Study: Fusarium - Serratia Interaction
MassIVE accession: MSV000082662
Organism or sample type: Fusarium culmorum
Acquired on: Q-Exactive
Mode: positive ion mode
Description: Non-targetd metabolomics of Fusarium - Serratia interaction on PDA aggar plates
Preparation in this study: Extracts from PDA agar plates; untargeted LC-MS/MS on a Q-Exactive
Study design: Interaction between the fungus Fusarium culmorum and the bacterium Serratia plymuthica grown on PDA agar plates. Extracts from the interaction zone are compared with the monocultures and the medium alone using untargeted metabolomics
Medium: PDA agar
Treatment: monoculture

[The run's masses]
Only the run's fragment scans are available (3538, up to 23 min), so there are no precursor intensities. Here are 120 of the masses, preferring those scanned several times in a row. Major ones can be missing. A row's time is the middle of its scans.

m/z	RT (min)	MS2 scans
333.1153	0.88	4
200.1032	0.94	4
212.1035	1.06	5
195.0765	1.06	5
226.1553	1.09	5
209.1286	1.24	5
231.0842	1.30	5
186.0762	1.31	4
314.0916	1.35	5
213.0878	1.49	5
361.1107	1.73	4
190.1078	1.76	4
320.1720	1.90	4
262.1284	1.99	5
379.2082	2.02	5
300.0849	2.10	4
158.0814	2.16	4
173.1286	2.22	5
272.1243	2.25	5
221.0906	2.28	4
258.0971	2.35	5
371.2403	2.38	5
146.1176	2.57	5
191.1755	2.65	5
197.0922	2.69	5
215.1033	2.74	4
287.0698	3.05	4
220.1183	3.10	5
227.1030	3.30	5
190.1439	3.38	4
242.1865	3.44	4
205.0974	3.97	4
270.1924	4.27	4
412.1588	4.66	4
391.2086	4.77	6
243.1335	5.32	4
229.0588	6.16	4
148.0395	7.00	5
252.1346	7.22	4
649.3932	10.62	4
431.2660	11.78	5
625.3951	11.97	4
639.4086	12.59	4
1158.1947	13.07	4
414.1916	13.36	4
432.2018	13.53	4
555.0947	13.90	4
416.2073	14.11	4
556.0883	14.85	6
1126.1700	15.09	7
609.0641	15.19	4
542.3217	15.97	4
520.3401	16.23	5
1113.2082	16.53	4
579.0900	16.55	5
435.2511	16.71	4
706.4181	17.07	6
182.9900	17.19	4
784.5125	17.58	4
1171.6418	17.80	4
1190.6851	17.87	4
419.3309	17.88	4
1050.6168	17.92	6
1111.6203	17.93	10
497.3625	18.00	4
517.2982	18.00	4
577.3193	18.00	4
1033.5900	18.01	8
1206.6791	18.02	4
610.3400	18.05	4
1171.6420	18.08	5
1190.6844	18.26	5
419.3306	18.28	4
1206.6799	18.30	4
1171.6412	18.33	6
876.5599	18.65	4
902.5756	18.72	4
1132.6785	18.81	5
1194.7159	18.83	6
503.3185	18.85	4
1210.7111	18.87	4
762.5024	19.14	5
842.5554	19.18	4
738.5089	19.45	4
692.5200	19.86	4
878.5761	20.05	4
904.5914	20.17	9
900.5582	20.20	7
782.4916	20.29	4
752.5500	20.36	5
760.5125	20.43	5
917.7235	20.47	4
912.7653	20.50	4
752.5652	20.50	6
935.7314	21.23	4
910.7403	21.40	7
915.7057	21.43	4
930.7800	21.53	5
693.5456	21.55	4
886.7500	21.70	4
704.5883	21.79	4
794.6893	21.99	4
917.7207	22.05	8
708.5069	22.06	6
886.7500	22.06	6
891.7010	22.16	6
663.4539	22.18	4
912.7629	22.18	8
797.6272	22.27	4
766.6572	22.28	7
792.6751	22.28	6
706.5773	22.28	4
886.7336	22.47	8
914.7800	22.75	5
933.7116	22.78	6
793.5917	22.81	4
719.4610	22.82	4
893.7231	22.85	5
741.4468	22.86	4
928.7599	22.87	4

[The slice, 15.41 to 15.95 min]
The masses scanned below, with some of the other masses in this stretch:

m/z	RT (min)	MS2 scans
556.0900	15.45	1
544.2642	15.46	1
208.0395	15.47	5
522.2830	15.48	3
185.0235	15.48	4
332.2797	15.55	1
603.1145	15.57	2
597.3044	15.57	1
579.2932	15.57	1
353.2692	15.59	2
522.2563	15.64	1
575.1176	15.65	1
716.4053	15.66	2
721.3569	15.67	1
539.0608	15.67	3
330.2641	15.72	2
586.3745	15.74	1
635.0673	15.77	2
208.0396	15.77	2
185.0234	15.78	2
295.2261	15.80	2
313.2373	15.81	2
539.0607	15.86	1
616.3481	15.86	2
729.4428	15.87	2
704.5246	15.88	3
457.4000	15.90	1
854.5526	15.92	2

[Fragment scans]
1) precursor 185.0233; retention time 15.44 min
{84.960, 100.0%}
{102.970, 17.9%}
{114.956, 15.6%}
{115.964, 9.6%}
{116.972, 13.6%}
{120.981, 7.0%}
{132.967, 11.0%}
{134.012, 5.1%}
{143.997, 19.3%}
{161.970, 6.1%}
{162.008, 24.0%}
Probably not a sample metabolite as such: calcium adduct ion, CaC5H9N2O3+. Confidence 0.93.

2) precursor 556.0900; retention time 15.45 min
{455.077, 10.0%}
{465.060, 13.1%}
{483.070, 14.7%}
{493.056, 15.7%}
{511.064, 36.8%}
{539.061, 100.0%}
Ranked ion formulas (unconfirmed): C29H18NO11+ 0.30.

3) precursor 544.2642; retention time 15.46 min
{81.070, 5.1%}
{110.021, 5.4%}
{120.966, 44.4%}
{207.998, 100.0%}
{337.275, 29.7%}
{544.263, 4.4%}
Probably LPS 18:2, C24H44NO9P, as [M+Na]+. Confidence 0.78.
Peak assignments:
544.263 C24H44NNaO9P+ (precursor)
337.275 C21H37O3+
207.998 C3H8NNaO6P+
110.021 C3H5NNaO2+
81.070 C6H9+

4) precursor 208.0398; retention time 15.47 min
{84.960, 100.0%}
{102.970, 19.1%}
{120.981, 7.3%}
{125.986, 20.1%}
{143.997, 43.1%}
Probably not a sample metabolite as such: calcium adduct ion, CaC7H10N3O2+. Confidence 0.80.

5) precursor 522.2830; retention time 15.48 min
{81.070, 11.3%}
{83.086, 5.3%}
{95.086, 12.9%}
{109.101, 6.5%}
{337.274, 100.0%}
Comes out with scan 3, and the two masses fit one molecule, C24H44NO9P, as [M+Na]+ there and [M+H]+ here. So this ion is probably C24H45NO9P+.
Peak assignments:
337.274 C21H37O3+
109.101 C8H13+
95.086 C7H11+
83.086 C6H11+
81.070 C6H9+

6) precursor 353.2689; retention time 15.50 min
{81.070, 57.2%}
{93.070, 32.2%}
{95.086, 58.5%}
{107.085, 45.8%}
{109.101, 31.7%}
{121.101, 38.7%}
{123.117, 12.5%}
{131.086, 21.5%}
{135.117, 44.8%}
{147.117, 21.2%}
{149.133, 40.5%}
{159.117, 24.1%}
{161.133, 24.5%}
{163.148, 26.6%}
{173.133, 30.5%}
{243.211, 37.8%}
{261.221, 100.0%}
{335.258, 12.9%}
A weak lead: MG 18:3, C21H36O4, [M+H]+. Confidence 0.50.
Peak assignments:
335.258 C21H35O3+ loss of H2O
261.221 C18H29O+ loss of C3H8O3
243.211 C18H27+
173.133 C13H17+
163.148 C12H19+
161.133 C12H17+
159.117 C12H15+
149.133 C11H17+
147.117 C11H15+
135.117 C10H15+
131.086 C10H11+
123.117 C9H15+
121.101 C9H13+
109.101 C8H13+
107.085 C8H11+
95.086 C7H11+
93.070 C7H9+
81.070 C6H9+

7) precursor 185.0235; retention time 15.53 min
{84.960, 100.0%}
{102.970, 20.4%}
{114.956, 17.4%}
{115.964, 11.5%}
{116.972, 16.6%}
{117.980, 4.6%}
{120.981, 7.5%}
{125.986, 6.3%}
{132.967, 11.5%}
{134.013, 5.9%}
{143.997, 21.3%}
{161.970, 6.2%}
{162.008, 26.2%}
Probably not a sample metabolite as such: calcium adduct ion, CaC5H9N2O3+. Confidence 0.93.

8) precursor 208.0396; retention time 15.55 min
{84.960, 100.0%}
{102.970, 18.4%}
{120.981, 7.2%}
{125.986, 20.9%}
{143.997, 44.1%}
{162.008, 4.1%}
Probably not a sample metabolite as such: calcium adduct ion, CaC7H10N3O2+. Confidence 0.80.

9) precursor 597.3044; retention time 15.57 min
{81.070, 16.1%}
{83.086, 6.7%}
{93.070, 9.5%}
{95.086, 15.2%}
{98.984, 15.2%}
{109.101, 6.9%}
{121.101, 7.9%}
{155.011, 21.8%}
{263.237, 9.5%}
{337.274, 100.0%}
A weak lead: LPI 18:2, C27H49O12P, [M+H]+. Confidence 0.65.
Peak assignments:
337.274 C21H37O3+
263.237 C18H31O+
155.011 C3H8O5P+
121.101 C9H13+
109.101 C8H13+
98.984 H4O4P+
95.086 C7H11+
93.070 C7H9+
83.086 C6H11+
81.070 C6H9+

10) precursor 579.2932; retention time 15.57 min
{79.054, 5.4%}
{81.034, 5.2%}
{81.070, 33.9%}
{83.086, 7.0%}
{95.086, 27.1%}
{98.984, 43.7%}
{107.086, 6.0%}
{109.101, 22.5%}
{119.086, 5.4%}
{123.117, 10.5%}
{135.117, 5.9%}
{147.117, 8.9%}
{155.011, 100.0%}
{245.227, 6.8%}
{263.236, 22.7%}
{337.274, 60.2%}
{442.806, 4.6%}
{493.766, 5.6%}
Comes out with scan 9, and the two masses fit one molecule, C27H49O12P, as [M+H]+ there and [M+H-H2O]+ here. That would make the ion C27H48O11P+.
Peak assignments:
337.274 C21H37O3+
263.236 C18H31O+
245.227 C18H29+
155.011 C3H8O5P+
147.117 C11H15+
135.117 C10H15+
123.117 C9H15+
119.086 C9H11+
109.101 C8H13+
107.086 C8H11+
98.984 H4O4P+
95.086 C7H11+
83.086 C6H11+
81.070 C6H9+
81.034 C5H5O+
79.054 C6H7+

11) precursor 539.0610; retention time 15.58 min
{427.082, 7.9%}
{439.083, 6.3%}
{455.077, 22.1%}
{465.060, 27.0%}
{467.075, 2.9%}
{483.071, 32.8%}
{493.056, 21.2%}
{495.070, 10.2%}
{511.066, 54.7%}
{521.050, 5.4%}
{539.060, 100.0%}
Mass differences fit CO to 511.066, CO2 to 495.070, CH2O2 to 493.056, C2H2O3 to 465.060. Ranked ion formulas (unconfirmed): C21H19N2O13S+ 0.22; C15H20N2NaO18+ 0.09.

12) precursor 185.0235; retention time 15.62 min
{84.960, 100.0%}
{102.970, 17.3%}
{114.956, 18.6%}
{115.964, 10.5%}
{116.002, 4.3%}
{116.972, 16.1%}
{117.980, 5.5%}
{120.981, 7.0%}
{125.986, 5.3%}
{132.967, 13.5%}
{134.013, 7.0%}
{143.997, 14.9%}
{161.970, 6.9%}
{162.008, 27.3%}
Reads as inorganic or metal-containing ion. Confidence 0.80.

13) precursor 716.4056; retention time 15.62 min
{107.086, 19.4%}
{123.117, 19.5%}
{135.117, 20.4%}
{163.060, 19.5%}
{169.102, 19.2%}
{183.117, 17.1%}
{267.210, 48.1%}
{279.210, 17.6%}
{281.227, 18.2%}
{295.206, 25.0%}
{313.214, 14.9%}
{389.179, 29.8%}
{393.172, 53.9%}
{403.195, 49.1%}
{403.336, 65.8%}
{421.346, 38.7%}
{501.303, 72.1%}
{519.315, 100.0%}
Fragments with one fitting formula: 169.102 C13H13+, 135.117 C10H15+, 123.117 C9H15+, 107.086 C8H11+.

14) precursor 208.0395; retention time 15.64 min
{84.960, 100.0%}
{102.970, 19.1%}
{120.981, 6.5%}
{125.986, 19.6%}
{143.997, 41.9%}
Probably not a sample metabolite as such: calcium adduct ion, CaC7H10N3O2+. Confidence 0.80.

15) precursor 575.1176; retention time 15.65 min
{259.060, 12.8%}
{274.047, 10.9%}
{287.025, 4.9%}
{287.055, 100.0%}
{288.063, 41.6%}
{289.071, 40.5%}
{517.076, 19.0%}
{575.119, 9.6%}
Ranked ion formulas (unconfirmed): C30H23O12+ 0.54; C28H24NaO12+ 0.15. If right, neutral C30H22O12, [M+H]+. If C30H23O12+: fragments: 517.076 C27H17O11+, 289.071 C15H13O6+, 287.055 C15H11O6+, 287.025 C7H11O12+, 259.060 C14H11O5+.

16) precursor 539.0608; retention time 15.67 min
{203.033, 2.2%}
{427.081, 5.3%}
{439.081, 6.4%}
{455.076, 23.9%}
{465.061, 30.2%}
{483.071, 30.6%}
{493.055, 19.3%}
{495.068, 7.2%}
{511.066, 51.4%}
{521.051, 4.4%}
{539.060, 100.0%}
Mass differences fit CO to 511.066, CH2O2 to 493.055, C2H2O3 to 465.061. Ranked ion formulas (unconfirmed): C18H17F2N2O15+ 0.23.

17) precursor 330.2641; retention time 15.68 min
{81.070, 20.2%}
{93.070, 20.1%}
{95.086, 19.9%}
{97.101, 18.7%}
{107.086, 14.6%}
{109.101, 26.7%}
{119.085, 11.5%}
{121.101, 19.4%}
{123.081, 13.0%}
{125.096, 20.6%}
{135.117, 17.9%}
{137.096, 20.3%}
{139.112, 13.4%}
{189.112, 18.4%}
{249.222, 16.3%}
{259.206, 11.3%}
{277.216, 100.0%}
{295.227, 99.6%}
C18H36NO4+; most likely C18H32O4 as [M+NH4]+. No structure assigned. Confidence 0.97.
Peak assignments:
295.227 C18H31O3+ loss of H2O + NH3
277.216 C18H29O2+ loss of 2 H2O + NH3
259.206 C18H27O+
249.222 C17H29O+
189.112 C9H17O4+
139.112 C9H15O+
137.096 C9H13O+
135.117 C10H15+
125.096 C8H13O+
123.081 C8H11O+
121.101 C9H13+
119.085 C9H11+
109.101 C8H13+
107.086 C8H11+
97.101 C7H13+
95.086 C7H11+
93.070 C7H9+
81.070 C6H9+

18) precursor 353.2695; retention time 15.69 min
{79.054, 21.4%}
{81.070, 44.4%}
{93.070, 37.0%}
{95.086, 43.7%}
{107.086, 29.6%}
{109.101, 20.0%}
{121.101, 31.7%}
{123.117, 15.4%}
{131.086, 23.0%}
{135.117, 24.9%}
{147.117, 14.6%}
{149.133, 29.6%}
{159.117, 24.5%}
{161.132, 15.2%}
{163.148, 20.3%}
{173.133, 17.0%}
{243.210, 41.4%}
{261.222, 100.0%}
A weak lead: MG 18:3, C21H36O4, [M+H]+. Confidence 0.50.
Peak assignments:
261.222 C18H29O+ loss of C3H8O3
243.210 C18H27+
173.133 C13H17+
163.148 C12H19+
161.132 C12H17+
159.117 C12H15+
149.133 C11H17+
147.117 C11H15+
135.117 C10H15+
131.086 C10H11+
123.117 C9H15+
121.101 C9H13+
109.101 C8H13+
107.086 C8H11+
95.086 C7H11+
93.070 C7H9+
81.070 C6H9+
79.054 C6H7+

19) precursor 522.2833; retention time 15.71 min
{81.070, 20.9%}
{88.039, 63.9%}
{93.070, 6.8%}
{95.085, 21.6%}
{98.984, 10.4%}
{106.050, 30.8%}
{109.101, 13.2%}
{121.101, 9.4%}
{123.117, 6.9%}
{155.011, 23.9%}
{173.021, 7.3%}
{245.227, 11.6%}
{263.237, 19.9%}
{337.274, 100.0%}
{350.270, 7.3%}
This mass peaks at the same time as that of scan 3, and the two masses fit one molecule, C24H44NO9P, as [M+Na]+ there and [M+H]+ here. A weak lead: LPS 18:2, C24H44NO9P, [M+H]+. Confidence 0.67.
Peak assignments:
350.270 C21H36NO3+
337.274 C21H37O3+
263.237 C18H31O+
245.227 C18H29+
173.021 C3H10O6P+
155.011 C3H8O5P+
123.117 C9H15+
121.101 C9H13+
109.101 C8H13+
106.050 C3H8NO3+
98.984 H4O4P+
95.085 C7H11+
93.070 C7H9+
88.039 C3H6NO2+
81.070 C6H9+

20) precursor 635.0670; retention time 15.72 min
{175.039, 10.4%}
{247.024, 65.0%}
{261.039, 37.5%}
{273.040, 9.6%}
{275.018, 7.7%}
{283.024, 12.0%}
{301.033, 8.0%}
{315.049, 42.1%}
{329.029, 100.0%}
Ion formula probably C30H19O16+. Confidence 0.62.
Peak assignments:
329.029 C16H9O8+
315.049 C16H11O7+
301.033 C15H9O7+
275.018 C13H7O7+
273.040 C14H9O6+
261.039 C13H9O6+
247.024 C12H7O6+
175.039 C10H7O3+

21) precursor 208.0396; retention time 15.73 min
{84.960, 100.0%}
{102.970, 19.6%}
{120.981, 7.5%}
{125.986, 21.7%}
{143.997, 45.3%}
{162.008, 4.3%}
Probably not a sample metabolite as such: calcium adduct ion, CaC7H10N3O2+. Confidence 0.80.

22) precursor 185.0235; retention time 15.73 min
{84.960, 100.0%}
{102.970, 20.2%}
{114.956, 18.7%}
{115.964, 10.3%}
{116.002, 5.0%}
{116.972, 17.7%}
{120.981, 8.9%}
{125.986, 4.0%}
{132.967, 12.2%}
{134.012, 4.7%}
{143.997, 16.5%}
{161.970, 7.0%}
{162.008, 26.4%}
Reads as inorganic or metal-containing ion. Confidence 0.80.

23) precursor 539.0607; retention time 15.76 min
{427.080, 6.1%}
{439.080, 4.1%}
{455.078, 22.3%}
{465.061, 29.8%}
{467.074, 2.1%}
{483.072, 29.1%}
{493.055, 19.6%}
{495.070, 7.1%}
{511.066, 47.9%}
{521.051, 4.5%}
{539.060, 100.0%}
Mass differences fit CO to 511.066, CO2 to 495.070, CH2O2 to 493.055, C2H2O3 to 465.061. Ranked ion formulas (unconfirmed): C21H19N2O13S+ 0.19; C15H20N2NaO18+ 0.10.

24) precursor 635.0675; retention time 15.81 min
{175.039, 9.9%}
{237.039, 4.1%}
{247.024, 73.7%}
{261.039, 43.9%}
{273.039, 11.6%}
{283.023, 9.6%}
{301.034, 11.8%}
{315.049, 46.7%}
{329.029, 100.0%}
Ion formula probably C30H19O16+. Confidence 0.62.
Peak assignments:
329.029 C16H9O8+
315.049 C16H11O7+
301.034 C15H9O7+
273.039 C14H9O6+
261.039 C13H9O6+
247.024 C12H7O6+
237.039 C11H9O6+
175.039 C10H7O3+

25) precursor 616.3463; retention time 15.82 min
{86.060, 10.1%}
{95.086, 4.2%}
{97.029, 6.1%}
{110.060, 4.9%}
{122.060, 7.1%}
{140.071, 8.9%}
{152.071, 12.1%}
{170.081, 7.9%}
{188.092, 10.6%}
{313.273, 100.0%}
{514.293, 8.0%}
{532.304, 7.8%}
C27H55NO12P+; most likely C27H54NO12P as [M+H]+. No structure assigned. Confidence 0.96. Likely class: Glycerophospholipids.
Peak assignments:
532.304 C26H47NO8P+
514.293 C26H45NO7P+
313.273 C19H37O3+
188.092 C8H14NO4+
170.081 C8H12NO3+
152.071 C8H10NO2+
140.071 C7H10NO2+
122.060 C7H8NO+
110.060 C6H8NO+
97.029 C5H5O2+
95.086 C7H11+
86.060 C4H8NO+

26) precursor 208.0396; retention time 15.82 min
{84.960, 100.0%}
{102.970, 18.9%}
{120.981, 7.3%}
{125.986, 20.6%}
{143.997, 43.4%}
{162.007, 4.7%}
Probably not a sample metabolite as such: calcium adduct ion, CaC7H10N3O2+. Confidence 0.80.

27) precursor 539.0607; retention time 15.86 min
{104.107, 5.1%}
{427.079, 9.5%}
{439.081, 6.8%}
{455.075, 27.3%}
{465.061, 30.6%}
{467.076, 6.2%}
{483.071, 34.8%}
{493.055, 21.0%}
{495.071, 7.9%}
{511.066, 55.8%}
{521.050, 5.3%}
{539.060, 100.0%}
Mass differences fit CO to 511.066, CO2 to 495.071, CH2O2 to 493.055, C2H2O3 to 465.061. Fragments with one fitting formula: 104.107 C5H14NO+. Ranked ion formulas (unconfirmed): C21H19N2O13S+ 0.24; C15H20N2NaO18+ 0.10.

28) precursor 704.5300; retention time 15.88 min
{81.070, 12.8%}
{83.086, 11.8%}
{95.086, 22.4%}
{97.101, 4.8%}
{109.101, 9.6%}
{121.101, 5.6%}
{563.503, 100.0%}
Fragments with one fitting formula: 121.101 C9H13+, 109.101 C8H13+, 95.086 C7H11+, 83.086 C6H11+, 81.070 C6H9+.

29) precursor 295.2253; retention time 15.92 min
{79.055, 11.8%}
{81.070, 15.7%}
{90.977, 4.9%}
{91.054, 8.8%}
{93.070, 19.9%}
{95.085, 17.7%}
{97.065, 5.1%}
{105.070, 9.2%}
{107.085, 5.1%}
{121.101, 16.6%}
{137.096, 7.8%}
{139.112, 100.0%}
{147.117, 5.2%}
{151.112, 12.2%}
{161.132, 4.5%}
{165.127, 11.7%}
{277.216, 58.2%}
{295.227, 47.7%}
The ion is C18H31O3+. Confidence 1.00.
Peak assignments:
295.227 C18H31O3+ (precursor)
277.216 C18H29O2+ loss of H2O
165.127 C11H17O+
161.132 C12H17+
151.112 C10H15O+
147.117 C11H15+
139.112 C9H15O+
137.096 C9H13O+
121.101 C9H13+
107.085 C8H11+
105.070 C8H9+
97.065 C6H9O+
95.085 C7H11+
93.070 C7H9+
91.054 C7H7+
81.070 C6H9+
79.055 C6H7+

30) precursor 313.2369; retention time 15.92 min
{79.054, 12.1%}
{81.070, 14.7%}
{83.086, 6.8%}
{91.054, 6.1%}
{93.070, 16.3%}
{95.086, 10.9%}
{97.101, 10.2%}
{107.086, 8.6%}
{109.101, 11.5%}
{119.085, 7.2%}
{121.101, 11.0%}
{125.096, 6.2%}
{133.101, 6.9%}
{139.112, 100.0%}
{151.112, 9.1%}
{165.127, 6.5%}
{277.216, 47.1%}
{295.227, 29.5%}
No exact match. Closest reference: FA 18:2;O3 ([M+H-H2O]+ 311.2217), shifted by +2.0157 (+H2). Ion formula C18H33O4+. The scaffold is a hypothesis.
Peak assignments:
295.227 C18H31O3+ loss of H2O
277.216 C18H29O2+ loss of 2 H2O
165.127 C11H17O+
151.112 C10H15O+
139.112 C9H15O+
133.101 C10H13+
125.096 C8H13O+
121.101 C9H13+
119.085 C9H11+
109.101 C8H13+
107.086 C8H11+
97.101 C7H13+
95.086 C7H11+
93.070 C7H9+
91.054 C7H7+
83.086 C6H11+
81.070 C6H9+
79.054 C6H7+

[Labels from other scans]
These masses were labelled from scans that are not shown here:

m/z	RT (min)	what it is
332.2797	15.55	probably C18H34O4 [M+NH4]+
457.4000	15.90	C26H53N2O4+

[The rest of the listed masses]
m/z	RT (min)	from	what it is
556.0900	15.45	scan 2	not assigned
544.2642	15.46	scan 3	likely LPS 18:2, C24H44NO9P [M+Na]+
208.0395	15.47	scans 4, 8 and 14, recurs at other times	probably a calcium adduct ion (perhaps background, or a peak's tail)
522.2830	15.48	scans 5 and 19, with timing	probably [M+H]+ of the molecule that gives 544.2642 (likely LPS 18:2)
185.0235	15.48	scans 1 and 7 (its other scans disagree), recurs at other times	probably a calcium adduct ion (perhaps background, or a peak's tail)
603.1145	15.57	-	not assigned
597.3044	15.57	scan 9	tentatively LPI 18:2, C27H49O12P [M+H]+
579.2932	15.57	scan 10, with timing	probably [M+H-H2O]+ of the molecule that gives 597.3044 (tentatively LPI 18:2)
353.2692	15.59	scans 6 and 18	tentatively MG 18:3, C21H36O4 [M+H]+
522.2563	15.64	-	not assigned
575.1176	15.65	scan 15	not assigned
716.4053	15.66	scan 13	not assigned
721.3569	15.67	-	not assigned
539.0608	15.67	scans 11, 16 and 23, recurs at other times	not assigned (perhaps background, or a peak's tail)
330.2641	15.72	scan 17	probably C18H32O4 [M+NH4]+
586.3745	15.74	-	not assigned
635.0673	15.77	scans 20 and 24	tentatively C30H19O16+
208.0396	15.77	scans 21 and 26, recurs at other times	probably a calcium adduct ion (perhaps background, or a peak's tail)
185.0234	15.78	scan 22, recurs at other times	probably an inorganic or metal-containing ion (perhaps background, or a peak's tail)
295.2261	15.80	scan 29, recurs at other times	C18H31O3+ (perhaps background, or a peak's tail)
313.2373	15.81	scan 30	C18H33O4+
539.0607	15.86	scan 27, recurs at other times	not assigned (perhaps background, or a peak's tail)
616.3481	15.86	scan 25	probably C27H54NO12P [M+H]+
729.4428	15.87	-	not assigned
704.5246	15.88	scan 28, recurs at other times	not assigned (perhaps background, or a peak's tail)
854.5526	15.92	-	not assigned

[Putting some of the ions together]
- At 15.46 min, 2 masses probably come from one molecule, likely LPS 18:2 (C24H44NO9P): 544.2642 [M+Na]+ and 522.2830 [M+H]+.
- At 15.57 min, 2 masses probably come from one molecule, tentatively LPI 18:2 (C27H49O12P): 597.3044 [M+H]+ and 579.2932 [M+H-H2O]+.